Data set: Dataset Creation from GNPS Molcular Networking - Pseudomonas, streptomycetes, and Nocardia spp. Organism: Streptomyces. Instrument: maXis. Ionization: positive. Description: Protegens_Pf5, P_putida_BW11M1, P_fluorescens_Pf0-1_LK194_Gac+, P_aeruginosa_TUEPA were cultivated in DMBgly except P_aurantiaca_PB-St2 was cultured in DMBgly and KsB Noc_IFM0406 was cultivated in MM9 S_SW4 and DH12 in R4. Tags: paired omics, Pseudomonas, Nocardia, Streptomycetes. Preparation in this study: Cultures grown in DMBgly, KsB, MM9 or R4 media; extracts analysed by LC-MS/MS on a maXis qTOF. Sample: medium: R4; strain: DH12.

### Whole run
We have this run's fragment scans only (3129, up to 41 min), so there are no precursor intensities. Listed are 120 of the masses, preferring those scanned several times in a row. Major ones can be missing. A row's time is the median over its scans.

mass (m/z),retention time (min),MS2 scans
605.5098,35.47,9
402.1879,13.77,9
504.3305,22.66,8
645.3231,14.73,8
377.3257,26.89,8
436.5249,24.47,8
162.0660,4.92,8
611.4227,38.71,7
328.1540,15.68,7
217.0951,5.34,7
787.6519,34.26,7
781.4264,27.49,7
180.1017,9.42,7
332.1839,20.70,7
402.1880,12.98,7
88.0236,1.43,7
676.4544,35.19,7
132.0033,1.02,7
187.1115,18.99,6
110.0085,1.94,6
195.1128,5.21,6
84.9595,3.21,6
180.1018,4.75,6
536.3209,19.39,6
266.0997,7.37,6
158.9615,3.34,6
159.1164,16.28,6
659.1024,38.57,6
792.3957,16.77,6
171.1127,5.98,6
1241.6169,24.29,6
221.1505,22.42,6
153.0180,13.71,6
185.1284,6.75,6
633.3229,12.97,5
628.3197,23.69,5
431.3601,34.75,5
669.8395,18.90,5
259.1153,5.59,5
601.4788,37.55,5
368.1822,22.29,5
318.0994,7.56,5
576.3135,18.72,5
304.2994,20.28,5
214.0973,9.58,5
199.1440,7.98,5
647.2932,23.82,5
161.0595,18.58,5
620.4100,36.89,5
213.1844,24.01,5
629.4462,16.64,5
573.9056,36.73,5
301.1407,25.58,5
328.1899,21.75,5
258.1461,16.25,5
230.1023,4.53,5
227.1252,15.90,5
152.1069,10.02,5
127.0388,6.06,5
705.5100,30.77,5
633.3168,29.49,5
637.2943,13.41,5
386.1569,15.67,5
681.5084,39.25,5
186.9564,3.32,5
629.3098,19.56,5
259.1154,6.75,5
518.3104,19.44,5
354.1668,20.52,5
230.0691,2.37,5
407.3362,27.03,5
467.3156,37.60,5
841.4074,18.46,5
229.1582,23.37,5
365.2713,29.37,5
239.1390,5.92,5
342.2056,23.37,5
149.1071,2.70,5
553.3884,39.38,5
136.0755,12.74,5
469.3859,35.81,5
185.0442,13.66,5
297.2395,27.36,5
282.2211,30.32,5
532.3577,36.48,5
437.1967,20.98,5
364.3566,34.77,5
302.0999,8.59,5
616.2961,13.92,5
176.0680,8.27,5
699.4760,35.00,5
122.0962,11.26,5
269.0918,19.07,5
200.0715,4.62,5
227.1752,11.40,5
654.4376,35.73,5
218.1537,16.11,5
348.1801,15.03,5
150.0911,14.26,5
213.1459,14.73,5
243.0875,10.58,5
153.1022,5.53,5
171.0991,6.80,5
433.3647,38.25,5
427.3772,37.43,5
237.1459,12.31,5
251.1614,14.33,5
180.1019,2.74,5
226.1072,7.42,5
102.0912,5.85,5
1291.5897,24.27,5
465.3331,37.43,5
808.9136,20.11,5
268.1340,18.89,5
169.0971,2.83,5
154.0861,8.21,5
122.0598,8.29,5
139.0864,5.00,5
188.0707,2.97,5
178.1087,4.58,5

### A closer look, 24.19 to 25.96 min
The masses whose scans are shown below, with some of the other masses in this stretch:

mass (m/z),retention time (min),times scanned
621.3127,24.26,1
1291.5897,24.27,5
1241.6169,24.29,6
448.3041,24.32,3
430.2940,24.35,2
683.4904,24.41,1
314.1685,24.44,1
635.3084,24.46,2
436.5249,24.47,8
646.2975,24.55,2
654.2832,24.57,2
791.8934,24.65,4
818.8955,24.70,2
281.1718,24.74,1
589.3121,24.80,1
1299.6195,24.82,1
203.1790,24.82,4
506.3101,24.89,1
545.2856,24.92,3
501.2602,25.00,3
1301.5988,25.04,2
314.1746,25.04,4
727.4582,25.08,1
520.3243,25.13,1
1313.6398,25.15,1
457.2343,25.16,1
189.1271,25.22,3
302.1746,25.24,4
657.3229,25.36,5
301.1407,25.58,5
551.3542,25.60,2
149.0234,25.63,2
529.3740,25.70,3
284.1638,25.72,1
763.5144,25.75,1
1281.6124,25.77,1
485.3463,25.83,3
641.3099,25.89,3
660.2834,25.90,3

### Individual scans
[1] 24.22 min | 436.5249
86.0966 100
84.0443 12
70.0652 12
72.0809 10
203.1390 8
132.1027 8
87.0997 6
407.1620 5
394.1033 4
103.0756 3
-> Small ions: 132.1027 C6H14NO2+, 86.0966 C5H12N+, 84.0443 C4H6NO+, 72.0809 C4H10N+, 70.0652 C4H8N+. Possible markers: 86.0966 (leucine or isoleucine immonium).

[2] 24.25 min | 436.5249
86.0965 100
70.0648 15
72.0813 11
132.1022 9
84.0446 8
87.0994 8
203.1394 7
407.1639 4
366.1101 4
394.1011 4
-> Small ions: 132.1022 C6H14NO2+, 86.0965 C5H12N+, 84.0446 C4H6NO+, 72.0813 C4H10N+, 70.0648 C4H8N+. Possible markers: 86.0965 (leucine or isoleucine immonium).

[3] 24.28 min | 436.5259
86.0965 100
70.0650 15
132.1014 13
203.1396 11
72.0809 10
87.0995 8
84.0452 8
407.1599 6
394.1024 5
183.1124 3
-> Small ions: 86.0965 C5H12N+, 84.0452 C4H6NO+, 72.0809 C4H10N+, 70.0650 C4H8N+. Possible markers: 86.0965 (leucine or isoleucine immonium), 70.0650 (proline immonium).

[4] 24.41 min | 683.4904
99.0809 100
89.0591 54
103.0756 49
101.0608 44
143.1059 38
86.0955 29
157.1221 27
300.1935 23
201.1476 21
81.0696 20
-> Small ions: 103.0756 C5H11O2+, 99.0809 C6H11O+, 81.0696 C6H9+.

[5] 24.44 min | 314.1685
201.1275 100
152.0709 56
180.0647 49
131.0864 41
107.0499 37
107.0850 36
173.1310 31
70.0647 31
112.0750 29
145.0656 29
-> Small ions: 131.0864 C10H11+, 107.0499 C7H7O+, 70.0647 C4H8N+. Possible markers: 70.0647 (proline immonium).

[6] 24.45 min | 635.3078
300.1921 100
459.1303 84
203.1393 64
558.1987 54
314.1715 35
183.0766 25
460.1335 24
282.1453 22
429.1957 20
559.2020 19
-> No confident match or formula.

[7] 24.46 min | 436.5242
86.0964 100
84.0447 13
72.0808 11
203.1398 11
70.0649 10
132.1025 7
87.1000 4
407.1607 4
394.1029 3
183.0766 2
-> Small ions: 132.1025 C6H14NO2+, 86.0964 C5H12N+, 84.0447 C4H6NO+, 72.0808 C4H10N+, 70.0649 C4H8N+. Possible markers: 86.0964 (leucine or isoleucine immonium).

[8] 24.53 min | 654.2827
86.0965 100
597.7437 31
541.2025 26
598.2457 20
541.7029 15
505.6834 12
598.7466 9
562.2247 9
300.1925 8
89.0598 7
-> Small ions: 89.0598 C4H9O2+, 86.0965 C5H12N+. Possible markers: 86.0965 (leucine or isoleucine immonium).

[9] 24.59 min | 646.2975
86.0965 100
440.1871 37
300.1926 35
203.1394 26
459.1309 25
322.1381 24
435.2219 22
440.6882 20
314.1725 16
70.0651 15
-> Small ions: 86.0965 C5H12N+, 70.0651 C4H8N+. Possible markers: 86.0965 (leucine or isoleucine immonium), 70.0651 (proline immonium).

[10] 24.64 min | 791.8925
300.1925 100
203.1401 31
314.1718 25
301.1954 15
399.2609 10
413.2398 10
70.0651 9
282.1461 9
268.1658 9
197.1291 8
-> Small ions: 70.0651 C4H8N+.

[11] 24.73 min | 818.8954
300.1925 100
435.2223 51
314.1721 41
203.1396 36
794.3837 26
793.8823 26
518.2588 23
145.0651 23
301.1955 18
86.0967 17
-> Small ions: 86.0967 C5H12N+. Possible markers: 86.0967 (leucine or isoleucine immonium).

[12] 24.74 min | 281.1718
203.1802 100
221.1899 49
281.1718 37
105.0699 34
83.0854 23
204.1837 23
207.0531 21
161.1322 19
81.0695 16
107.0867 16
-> Tentative composition C14H26NaO4+. This spectrum alone may not be enough to confirm it.

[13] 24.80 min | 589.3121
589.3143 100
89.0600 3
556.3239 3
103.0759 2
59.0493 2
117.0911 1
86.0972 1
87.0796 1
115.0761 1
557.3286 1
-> Small ions: 117.0911 C6H13O2+, 103.0759 C5H11O2+, 89.0600 C4H9O2+, 86.0972 C5H12N+, 59.0493 C3H7O+. Possible markers: 89.0600 (polyethylene glycol unit), 86.0972 (leucine or isoleucine immonium).

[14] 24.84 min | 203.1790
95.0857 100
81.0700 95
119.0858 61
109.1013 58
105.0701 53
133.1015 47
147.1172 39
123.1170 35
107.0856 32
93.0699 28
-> Ion formula C15H23+; adduct and structure open. Estimated probability 1.00.

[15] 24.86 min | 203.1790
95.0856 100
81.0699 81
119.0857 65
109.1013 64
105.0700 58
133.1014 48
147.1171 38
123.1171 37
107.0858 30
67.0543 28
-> Fragment formulas: 133.1014 C10H13+, 119.0857 C9H11+, 109.1013 C8H13+, 105.0700 C8H9+, 95.0856 C7H11+, 81.0699 C6H9+. Ion formula C15H23+; adduct and structure open. Estimated probability 1.00.

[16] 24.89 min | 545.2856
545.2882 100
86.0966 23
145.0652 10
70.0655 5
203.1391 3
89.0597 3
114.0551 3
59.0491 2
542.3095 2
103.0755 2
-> Small ions: 114.0551 C5H8NO2+, 89.0597 C4H9O2+, 86.0966 C5H12N+, 70.0655 C4H8N+, 59.0491 C3H7O+. Possible markers: 86.0966 (leucine or isoleucine immonium), 70.0655 (proline immonium).

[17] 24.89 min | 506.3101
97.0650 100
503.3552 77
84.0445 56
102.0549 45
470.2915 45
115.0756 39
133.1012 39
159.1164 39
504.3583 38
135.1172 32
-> Losses from the precursor: 2 H2O to 470.2915. Assigned product ions: 470.2915 C28H40NO5+, 133.1012 C10H13+, 115.0756 C6H11O2+, 97.0650 C6H9O+. Tentative composition C28H44NO7+. Estimated probability 0.83.

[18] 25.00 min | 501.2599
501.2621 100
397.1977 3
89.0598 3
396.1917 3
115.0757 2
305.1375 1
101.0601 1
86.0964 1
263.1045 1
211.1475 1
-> Small ions: 115.0757 C6H11O2+, 101.0601 C5H9O2+, 89.0598 C4H9O2+, 86.0964 C5H12N+. Possible markers: 89.0598 (polyethylene glycol unit), 86.0964 (leucine or isoleucine immonium).

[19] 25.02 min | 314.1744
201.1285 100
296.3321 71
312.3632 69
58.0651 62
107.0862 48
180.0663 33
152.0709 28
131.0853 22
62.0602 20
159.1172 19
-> Ion formula C19H24NO3+; adduct and structure open. Estimated probability 0.97.

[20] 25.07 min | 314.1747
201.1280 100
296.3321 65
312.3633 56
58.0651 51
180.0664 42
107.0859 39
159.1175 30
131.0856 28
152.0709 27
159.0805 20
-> Ion formula C19H24NO3+; adduct and structure open. Estimated probability 0.97.

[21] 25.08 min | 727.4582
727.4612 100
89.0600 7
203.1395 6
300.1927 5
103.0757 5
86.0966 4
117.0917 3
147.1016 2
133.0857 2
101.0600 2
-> Small ions: 147.1016 C7H15O3+, 117.0917 C6H13O2+, 103.0757 C5H11O2+, 89.0600 C4H9O2+, 86.0966 C5H12N+. Possible markers: 89.0600 (polyethylene glycol unit), 86.0966 (leucine or isoleucine immonium). Formula candidates: C34H67N2O14+ 0.10.

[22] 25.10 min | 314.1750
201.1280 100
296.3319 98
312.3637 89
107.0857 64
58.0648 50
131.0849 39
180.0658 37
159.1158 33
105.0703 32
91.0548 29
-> Ion formula C19H24NO3+; adduct and structure open. Estimated probability 0.97.

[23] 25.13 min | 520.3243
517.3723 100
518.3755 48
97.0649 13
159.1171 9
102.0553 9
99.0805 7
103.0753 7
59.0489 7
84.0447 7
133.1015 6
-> Small ions: 159.1171 C12H15+, 103.0753 C5H11O2+, 102.0553 C4H8NO2+, 99.0805 C6H11O+, 97.0649 C6H9O+.

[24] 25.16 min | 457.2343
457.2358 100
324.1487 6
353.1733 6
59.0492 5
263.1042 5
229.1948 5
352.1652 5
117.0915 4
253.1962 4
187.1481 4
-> Small ions: 117.0915 C6H13O2+, 59.0492 C3H7O+.

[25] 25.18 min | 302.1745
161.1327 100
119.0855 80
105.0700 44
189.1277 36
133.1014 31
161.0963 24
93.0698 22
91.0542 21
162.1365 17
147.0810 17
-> Ion formula C18H24NO3+; adduct and structure open. Estimated probability 0.99.

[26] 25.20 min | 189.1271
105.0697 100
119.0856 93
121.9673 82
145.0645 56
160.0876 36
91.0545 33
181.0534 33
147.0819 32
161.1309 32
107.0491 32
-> Losses from the precursor: C3H6 to 147.0819. Ion formula C13H17O+; adduct and structure open.

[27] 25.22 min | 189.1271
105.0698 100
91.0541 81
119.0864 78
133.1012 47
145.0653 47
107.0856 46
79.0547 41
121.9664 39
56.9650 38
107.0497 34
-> Ion formula C13H17O+; adduct and structure open. Estimated probability 0.99.
Chance of each structure for C13H16O [M+H]+: 0.11 5-methyl-2-phenylhex-2-enal, CC(C)CC=C(C=O)c1ccccc1; 0.06 2-Butyl-3-phenyl-2-propen-1-al, CCCCC(C=O)=Cc1ccccc1; 0.04 2,6-dimethyl-2-prop-1-en-2-yl-3H-1-benzofuran, C=C(C)C1(C)Cc2ccc(C)cc2O1; 0.79 none of these

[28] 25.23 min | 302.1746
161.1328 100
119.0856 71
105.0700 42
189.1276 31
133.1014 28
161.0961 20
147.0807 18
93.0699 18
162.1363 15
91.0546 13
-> Fragment formulas: 161.1328 C12H17+, 119.0856 C9H11+, 105.0700 C8H9+. Ion formula C18H24NO3+; adduct and structure open. Estimated probability 0.99.

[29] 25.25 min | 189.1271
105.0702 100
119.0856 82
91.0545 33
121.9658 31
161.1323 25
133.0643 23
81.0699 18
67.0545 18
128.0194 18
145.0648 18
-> Peaks explained: 161.1323 C12H17+, 133.0643 C9H9O+, 119.0856 C9H11+, 105.0702 C8H9+, 91.0545 C7H7+, 81.0699 C6H9+. Ion formula C13H17O+; adduct and structure open. Estimated probability 0.98.
Chance of each structure for C13H16O [M+H]+: 0.25 5-methyl-2-phenylhex-2-enal, CC(C)CC=C(C=O)c1ccccc1; 0.06 2-Butyl-3-phenyl-2-propen-1-al, CCCCC(C=O)=Cc1ccccc1; 0.69 none of these

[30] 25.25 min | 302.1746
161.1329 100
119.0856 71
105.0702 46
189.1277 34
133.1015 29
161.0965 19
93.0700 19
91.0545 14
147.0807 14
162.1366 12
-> Ion formula C18H24NO3+; adduct and structure open. Estimated probability 0.99.

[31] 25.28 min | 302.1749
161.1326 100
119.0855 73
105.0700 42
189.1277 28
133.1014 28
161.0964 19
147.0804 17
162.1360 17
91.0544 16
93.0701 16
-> Ion formula C18H24NO3+; adduct and structure open. Estimated probability 0.99.

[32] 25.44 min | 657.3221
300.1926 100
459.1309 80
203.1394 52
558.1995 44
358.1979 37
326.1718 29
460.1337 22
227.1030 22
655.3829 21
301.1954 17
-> No confident match or formula.

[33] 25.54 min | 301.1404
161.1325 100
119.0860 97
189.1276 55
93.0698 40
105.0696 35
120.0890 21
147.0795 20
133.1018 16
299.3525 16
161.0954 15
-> Tentative composition C16H22NaO4+. A better scan would help confirm this. Estimated probability 0.79.

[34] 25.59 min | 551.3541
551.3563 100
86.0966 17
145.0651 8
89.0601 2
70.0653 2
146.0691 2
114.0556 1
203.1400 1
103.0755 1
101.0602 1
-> Small ions: 114.0556 C5H8NO2+, 103.0755 C5H11O2+, 89.0601 C4H9O2+, 86.0966 C5H12N+, 70.0653 C4H8N+. Possible markers: 86.0966 (leucine or isoleucine immonium).

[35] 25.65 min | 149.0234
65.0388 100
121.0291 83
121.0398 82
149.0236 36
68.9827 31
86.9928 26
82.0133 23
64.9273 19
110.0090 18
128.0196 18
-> Losses from the precursor: CO to 121.0291. Ion formula C8H5O3+; adduct and structure open. Some main peaks are unassigned, so the spectrum may be mixed.

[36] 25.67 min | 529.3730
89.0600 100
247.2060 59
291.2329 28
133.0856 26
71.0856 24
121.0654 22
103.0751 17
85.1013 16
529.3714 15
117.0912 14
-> Tentatively CCCCCCCCCc1ccc(OCCOCCOCCOCCOCCOCCOCCO)cc1 or a related isomer (C29H52O8, [M+H]+). Estimated probability 0.52.
Chance of each structure for C29H52O8 [M+H]+: 0.43 CCCCCCCCCc1ccc(OCCOCCOCCOCCOCCOCCOCCO)cc1; 0.05 CCCCCCC(C)(C)c1ccc(OCCOCCOCCOCCOCCOCCOCCO)cc1; 0.03 CCCCCCCCCc1ccccc1OCCOCCOCCOCCOCCOCCOCCO; 0.49 none of these

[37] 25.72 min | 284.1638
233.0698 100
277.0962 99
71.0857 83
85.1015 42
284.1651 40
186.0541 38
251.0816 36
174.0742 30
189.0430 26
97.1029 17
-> Tentative composition C18H22NO2+.

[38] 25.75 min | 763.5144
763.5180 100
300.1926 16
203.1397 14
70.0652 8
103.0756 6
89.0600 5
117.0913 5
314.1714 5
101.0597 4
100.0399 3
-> Small ions: 117.0913 C6H13O2+, 103.0756 C5H11O2+, 101.0597 C5H9O2+, 89.0600 C4H9O2+, 70.0652 C4H8N+. Possible markers: 89.0600 (polyethylene glycol unit), 70.0652 (proline immonium).

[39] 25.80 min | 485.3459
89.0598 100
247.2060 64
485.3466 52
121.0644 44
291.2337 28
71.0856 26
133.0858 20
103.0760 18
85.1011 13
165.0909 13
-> Tentatively CCCCCCCCCc1ccc(OCCOCCOCCOCCOCCOCCO)cc1 or a related isomer (C27H48O7, [M+H]+). Estimated probability 0.52. Class: Phenol ethers.
Chance of each structure for C27H48O7 [M+H]+: 0.32 CCCCCCCCCc1ccc(OCCOCCOCCOCCOCCOCCO)cc1; 0.12 CCCCCCC(C)(C)c1ccc(OCCOCCOCCOCCOCCOCCO)cc1; 0.04 CCC(C)CCC(CC)c1ccc(OCCOCCOCCOCCOCCOCCO)cc1; 0.52 none of these

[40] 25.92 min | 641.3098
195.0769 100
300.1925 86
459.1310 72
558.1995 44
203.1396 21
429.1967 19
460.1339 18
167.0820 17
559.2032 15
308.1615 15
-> Small ions: 167.0820 C8H11N2O2+.

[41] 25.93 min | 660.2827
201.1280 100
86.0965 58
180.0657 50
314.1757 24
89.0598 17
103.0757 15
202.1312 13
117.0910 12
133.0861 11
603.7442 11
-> Small ions: 133.0861 C6H13O3+, 117.0910 C6H13O2+, 103.0757 C5H11O2+, 89.0598 C4H9O2+, 86.0965 C5H12N+. Possible markers: 89.0598 (polyethylene glycol unit), 86.0965 (leucine or isoleucine immonium).

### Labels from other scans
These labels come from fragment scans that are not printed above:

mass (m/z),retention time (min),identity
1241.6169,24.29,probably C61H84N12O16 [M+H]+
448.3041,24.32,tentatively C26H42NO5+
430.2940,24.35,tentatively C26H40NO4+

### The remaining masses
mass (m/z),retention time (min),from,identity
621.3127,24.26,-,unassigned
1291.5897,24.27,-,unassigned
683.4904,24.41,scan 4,unassigned
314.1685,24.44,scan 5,unassigned
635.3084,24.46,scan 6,unassigned
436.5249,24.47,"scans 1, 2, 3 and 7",unassigned
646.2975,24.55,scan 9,unassigned
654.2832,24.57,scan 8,unassigned
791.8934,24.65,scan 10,unassigned
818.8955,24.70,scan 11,unassigned
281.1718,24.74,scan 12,tentatively C14H26NaO4+
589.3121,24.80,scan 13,unassigned
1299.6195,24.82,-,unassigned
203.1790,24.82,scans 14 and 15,C15H23+
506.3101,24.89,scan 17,tentatively C28H44NO7+
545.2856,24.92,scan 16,unassigned
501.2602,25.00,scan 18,unassigned
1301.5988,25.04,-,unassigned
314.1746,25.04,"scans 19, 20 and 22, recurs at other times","C19H24NO3+ (perhaps background, or a peak's tail)"
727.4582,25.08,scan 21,unassigned
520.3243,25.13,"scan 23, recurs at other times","unassigned (perhaps background, or a peak's tail)"
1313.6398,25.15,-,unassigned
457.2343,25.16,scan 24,unassigned
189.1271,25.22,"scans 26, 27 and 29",probably C13H17O+
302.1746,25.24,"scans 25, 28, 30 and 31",C18H24NO3+
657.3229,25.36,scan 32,unassigned
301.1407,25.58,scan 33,tentatively C16H22NaO4+
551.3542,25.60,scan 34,unassigned
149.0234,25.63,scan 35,probably C8H5O3+ (the spectrum may be mixed)
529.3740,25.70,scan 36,"tentatively CCCCCCCCCc1ccc(OCCOCCOCCOCCOCCOCCOCCO)cc1 or an isomer, C29H52O8 [M+H]+, usually a lab contaminant"
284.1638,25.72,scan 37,tentatively C18H22NO2+
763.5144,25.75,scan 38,unassigned
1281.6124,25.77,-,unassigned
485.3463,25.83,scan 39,"tentatively CCCCCCCCCc1ccc(OCCOCCOCCOCCOCCOCCO)cc1 or an isomer, C27H48O7 [M+H]+, usually a lab contaminant"
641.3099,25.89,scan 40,unassigned
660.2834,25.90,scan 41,unassigned